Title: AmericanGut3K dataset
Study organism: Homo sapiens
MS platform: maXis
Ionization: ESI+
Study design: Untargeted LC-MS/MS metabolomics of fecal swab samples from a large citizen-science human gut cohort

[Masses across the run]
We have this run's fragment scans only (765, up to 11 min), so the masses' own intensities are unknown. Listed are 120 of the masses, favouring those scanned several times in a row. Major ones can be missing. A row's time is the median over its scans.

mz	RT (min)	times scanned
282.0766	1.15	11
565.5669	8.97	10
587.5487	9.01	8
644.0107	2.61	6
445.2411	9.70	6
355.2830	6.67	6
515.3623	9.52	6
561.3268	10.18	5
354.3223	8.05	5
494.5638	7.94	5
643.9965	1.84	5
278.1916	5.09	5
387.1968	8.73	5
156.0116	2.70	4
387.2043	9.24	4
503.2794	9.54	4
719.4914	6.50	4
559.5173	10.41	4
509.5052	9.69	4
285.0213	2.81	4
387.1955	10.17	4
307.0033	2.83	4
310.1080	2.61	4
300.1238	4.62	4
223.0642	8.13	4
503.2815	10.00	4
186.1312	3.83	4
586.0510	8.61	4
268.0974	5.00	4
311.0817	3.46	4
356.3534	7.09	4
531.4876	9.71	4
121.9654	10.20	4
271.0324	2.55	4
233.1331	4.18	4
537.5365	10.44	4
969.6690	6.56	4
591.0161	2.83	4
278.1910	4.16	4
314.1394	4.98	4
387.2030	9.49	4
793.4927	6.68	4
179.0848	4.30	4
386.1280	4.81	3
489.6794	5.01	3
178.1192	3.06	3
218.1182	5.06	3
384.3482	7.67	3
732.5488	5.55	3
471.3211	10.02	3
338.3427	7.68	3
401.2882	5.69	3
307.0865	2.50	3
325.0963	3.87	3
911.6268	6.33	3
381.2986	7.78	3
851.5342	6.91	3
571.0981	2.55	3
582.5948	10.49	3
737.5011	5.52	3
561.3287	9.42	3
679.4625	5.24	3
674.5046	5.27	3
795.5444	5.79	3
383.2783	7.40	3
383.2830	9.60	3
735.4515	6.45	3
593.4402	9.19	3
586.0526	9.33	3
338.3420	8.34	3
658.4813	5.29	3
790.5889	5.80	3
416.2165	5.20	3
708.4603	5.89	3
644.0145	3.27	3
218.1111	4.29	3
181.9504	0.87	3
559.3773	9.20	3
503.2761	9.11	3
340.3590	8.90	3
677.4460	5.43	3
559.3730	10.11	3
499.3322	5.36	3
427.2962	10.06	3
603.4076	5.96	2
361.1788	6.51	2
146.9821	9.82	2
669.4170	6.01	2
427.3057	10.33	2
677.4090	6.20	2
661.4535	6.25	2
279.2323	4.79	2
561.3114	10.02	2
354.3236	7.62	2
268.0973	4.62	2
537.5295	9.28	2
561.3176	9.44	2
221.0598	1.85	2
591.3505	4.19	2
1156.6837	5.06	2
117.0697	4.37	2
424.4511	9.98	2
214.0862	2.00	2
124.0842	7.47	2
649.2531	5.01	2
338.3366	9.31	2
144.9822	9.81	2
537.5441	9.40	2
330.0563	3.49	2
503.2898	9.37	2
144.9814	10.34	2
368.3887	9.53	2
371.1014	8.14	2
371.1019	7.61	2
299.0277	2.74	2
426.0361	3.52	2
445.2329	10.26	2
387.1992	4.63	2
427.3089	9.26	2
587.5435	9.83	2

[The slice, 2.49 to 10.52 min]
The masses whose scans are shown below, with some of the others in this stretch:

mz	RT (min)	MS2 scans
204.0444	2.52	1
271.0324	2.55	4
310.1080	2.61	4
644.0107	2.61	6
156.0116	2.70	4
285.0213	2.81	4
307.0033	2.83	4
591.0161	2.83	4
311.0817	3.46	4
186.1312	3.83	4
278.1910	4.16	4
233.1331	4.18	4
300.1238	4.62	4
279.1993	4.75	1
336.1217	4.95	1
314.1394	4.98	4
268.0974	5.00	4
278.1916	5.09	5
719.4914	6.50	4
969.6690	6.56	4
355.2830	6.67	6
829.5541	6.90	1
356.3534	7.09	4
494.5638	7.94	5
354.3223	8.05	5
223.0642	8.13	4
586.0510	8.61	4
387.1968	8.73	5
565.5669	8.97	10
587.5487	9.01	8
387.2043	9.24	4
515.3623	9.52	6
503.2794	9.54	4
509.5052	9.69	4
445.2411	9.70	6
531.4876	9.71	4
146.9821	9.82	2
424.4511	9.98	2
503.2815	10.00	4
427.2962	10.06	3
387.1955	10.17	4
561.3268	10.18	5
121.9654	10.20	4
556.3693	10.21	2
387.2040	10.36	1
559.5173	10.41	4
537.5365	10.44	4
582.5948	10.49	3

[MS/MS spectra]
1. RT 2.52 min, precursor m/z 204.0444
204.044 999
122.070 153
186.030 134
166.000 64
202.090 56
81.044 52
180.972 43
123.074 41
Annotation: Best ion formula, uncertain: C6H10N3O3S+. Possibly formed in the source.

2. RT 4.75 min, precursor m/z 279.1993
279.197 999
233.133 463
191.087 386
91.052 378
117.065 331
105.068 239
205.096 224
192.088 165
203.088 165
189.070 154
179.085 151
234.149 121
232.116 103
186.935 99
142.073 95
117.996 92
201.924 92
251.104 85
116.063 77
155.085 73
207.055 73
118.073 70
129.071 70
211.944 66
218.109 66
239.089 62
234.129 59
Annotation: No annotation.

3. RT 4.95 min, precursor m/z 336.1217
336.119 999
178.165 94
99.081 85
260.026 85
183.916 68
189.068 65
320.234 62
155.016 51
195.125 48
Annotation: Composition C18H19NNaO4+; not identified further. Another ion of the same compound would help confirm this.

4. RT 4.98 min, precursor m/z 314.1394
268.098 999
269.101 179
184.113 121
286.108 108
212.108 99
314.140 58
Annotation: Likely Coumarin 314, CCOC(=O)c1cc2cc3c4c(c2oc1=O)CCCN4CCC3 (C18H19NO4, [M+H]+). Class: Coumarins and derivatives.
Possible structures for C18H19NO4 [M+H]+ (probability):
- 0.89 Coumarin 314, CCOC(=O)c1cc2cc3c4c(c2oc1=O)CCCN4CCC3
- 0.11 something else
Assigned peaks:
- 314.140 = C18H20NO4+ precursor
- 286.108 = C16H16NO4+ (loss of C2H4)
- 268.098 = C16H14NO3+ (loss of C2H6O)
- 212.108 = C14H14NO+
- 184.113 = C13H14N+

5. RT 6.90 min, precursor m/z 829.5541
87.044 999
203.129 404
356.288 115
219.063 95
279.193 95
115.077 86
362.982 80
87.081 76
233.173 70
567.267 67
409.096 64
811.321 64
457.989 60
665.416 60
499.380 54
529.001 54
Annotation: By mass alone: 87.081 C5H11O+, 87.044 C4H7O2+.

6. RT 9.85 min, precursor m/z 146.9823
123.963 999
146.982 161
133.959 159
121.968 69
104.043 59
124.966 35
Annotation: Reads as inorganic or metal-containing ion.

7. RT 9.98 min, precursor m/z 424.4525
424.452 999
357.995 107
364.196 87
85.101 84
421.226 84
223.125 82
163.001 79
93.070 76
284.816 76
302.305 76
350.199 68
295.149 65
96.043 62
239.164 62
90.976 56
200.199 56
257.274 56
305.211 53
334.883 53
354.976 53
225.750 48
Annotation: Best ion formula, uncertain: C28H58NO+. This scan alone may not settle the call.

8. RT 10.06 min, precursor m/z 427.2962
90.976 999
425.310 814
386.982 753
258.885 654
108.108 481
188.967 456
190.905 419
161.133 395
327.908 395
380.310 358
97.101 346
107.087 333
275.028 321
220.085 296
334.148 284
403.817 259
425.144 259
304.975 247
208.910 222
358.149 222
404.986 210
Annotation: By mass alone: 161.133 C12H17+, 97.101 C7H13+.

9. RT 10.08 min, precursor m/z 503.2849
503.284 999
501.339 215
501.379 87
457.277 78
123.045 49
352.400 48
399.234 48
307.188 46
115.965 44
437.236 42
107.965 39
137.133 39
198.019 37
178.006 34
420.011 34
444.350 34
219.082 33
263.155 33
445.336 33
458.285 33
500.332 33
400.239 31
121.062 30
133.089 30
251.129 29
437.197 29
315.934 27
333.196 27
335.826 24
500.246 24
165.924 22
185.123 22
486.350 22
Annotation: Losses from the precursor: CH2O2 to 457.277. By mass alone: 137.133 C10H17+.

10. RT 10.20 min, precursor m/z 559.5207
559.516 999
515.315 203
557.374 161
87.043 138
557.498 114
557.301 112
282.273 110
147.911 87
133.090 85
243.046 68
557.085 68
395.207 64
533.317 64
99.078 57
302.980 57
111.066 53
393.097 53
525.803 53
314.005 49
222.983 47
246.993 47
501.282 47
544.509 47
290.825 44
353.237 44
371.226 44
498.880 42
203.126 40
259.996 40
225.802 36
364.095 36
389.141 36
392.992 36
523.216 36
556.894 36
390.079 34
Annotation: By mass alone: 111.066 C4H7N4+, 87.043 C4H7O2+.

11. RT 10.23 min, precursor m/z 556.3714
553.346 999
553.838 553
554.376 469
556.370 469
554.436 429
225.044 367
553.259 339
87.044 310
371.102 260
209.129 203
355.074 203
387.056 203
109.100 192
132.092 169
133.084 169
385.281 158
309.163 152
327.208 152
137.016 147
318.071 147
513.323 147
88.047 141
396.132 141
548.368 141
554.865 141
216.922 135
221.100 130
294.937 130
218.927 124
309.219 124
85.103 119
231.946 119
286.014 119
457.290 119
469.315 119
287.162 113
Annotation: By mass alone: 109.100 C8H13+, 87.044 C4H7O2+.

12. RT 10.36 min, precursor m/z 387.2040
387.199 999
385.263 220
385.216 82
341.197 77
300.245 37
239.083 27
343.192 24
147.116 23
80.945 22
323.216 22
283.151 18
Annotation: Losses from the precursor: CH2O2 to 341.197. By mass alone: 147.116 C11H15+.

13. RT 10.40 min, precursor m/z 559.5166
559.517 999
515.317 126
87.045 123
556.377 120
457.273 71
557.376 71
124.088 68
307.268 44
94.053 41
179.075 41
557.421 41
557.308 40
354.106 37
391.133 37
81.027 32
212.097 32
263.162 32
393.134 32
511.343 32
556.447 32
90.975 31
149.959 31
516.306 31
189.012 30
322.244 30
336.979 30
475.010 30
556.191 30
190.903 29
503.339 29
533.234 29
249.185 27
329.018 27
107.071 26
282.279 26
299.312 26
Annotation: Best ion formula, uncertain: C34H68N2NaO2+. Another ion of the same compound would help confirm this.

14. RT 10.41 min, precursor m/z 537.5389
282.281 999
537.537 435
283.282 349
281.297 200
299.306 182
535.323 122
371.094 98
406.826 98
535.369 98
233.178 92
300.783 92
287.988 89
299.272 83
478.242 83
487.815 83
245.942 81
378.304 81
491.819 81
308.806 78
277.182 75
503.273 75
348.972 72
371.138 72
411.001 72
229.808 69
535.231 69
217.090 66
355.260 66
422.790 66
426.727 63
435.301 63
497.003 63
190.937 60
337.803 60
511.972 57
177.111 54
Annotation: Best ion formula, uncertain: C34H69N2O2+. This scan alone may not settle the call.

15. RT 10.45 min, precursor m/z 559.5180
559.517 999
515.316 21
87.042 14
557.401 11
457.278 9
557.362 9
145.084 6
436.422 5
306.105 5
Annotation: Best ion formula, uncertain: C34H68N2NaO2+. Another ion of the same compound would help confirm this.

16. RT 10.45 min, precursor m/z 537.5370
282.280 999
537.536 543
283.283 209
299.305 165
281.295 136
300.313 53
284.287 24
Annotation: Tentatively N-[2-(hexadecanoylamino)ethyl]hexadecanamide, CCCCCCCCCCCCCCCC(=O)NCCNC(=O)CCCCCCCCCCCCCCC or a related isomer (C34H68N2O2, [M+H]+). Class: Fatty Acyls.
Assigned peaks:
- 537.536 = C34H69N2O2+ precursor
- 299.305 = C18H39N2O+
- 282.280 = C18H36NO+
- 281.295 = C18H37N2+

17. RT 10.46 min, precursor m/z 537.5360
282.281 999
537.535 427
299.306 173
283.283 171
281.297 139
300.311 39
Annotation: Composition C34H69N2O2+; not identified further. This scan alone may not settle the call.

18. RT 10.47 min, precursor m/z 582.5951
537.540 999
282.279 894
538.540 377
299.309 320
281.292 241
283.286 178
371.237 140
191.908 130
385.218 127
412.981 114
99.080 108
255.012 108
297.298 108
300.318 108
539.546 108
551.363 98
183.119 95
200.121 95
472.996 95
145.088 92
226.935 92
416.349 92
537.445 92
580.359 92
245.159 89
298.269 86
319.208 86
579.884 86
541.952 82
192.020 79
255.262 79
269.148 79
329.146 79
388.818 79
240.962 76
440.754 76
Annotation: Best ion formula, uncertain: C36H76N3O2+. This scan alone may not settle the call.

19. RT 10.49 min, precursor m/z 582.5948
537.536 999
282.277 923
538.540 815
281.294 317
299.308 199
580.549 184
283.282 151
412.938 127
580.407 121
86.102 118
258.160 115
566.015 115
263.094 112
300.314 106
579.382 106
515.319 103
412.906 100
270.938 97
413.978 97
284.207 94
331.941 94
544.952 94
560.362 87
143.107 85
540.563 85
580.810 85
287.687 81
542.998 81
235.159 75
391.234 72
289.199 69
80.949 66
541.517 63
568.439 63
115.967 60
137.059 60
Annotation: Tentatively N-[2-(hexadecanoylamino)ethyl]octadecanamide, CCCCCCCCCCCCCCCCCC(=O)NCCNC(=O)CCCCCCCCCCCCCCC or a related isomer (C36H72N2O2, [M+NH4]+). This scan alone may not settle the call.
Assigned peaks:
- 537.536 = C34H69N2O2+ (loss of C2H7N)
- 282.277 = C18H36NO+
- 281.294 = C18H37N2+
- 143.107 = C8H15O2+
- 137.059 = C8H9O2+

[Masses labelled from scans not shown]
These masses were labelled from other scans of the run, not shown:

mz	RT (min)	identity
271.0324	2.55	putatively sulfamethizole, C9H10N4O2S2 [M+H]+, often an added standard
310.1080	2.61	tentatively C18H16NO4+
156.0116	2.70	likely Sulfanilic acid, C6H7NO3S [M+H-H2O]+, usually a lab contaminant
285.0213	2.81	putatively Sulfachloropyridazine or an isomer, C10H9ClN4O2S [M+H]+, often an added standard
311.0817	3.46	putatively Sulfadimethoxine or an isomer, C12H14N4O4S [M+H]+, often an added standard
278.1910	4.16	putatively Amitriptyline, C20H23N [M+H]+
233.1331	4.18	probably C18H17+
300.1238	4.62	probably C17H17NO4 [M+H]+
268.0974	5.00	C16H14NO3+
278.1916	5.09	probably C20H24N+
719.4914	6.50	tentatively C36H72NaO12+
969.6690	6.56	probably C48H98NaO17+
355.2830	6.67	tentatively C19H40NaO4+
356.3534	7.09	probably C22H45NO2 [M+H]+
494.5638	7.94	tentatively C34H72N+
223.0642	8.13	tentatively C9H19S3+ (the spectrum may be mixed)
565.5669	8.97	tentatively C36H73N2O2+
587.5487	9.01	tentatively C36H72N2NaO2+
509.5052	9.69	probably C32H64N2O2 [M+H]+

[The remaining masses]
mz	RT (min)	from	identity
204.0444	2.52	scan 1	tentatively C6H10N3O3S+
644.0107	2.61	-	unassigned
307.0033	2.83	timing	probably [M+Na]+ of the molecule that gives 285.0213 (putatively Sulfachloropyridazine or an isomer), often an added standard
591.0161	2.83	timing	probably [2M+Na]+ of the molecule that gives 285.0213 (putatively Sulfachloropyridazine or an isomer), often an added standard
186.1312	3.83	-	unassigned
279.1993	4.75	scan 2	unassigned
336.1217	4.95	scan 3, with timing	probably [M+Na]+ of the molecule that gives 314.1394 (likely Coumarin 314), usually a lab contaminant
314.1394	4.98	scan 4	likely Coumarin 314, C18H19NO4 [M+H]+, usually a lab contaminant
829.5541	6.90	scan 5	unassigned
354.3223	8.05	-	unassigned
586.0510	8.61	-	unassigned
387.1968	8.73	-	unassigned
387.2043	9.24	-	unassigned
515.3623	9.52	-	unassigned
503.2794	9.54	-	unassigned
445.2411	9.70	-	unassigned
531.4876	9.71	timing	probably [M+Na]+ of the molecule that gives 509.5052 (C32H64N2O2)
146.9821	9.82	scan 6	probably an inorganic or metal-containing ion
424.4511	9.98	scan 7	tentatively C28H58NO+
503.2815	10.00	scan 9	unassigned
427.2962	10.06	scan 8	unassigned
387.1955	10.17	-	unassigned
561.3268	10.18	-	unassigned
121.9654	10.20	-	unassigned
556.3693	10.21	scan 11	unassigned
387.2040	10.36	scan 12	unassigned
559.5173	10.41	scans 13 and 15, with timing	probably [M+Na]+ of the molecule that gives 537.5365 (tentatively N-[2-(hexadecanoylamino)ethyl]hexadecanamide or an isomer), usually a lab contaminant
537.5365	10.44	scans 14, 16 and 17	tentatively N-[2-(hexadecanoylamino)ethyl]hexadecanamide or an isomer, C34H68N2O2 [M+H]+, usually a lab contaminant
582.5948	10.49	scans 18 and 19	tentatively N-[2-(hexadecanoylamino)ethyl]octadecanamide or an isomer, C36H72N2O2 [M+NH4]+, usually a lab contaminant

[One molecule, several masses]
- At 2.81 min, 3 masses probably come from one molecule, putatively Sulfachloropyridazine or an isomer (C10H9ClN4O2S), often an added standard: 285.0213 [M+H]+, 307.0033 [M+Na]+ and 591.0161 [2M+Na]+.
- At 4.98 min, 2 masses probably come from one molecule, likely Coumarin 314 (C18H19NO4), usually a lab contaminant: 314.1394 [M+H]+ and 336.1217 [M+Na]+.
- At 9.69 min, 2 masses probably come from one molecule, C32H64N2O2: 509.5052 [M+H]+ and 531.4876 [M+Na]+.
- At 10.44 min, 2 masses probably come from one molecule, tentatively N-[2-(hexadecanoylamino)ethyl]hexadecanamide or an isomer (C34H68N2O2), usually a lab contaminant: 537.5365 [M+H]+ and 559.5173 [M+Na]+.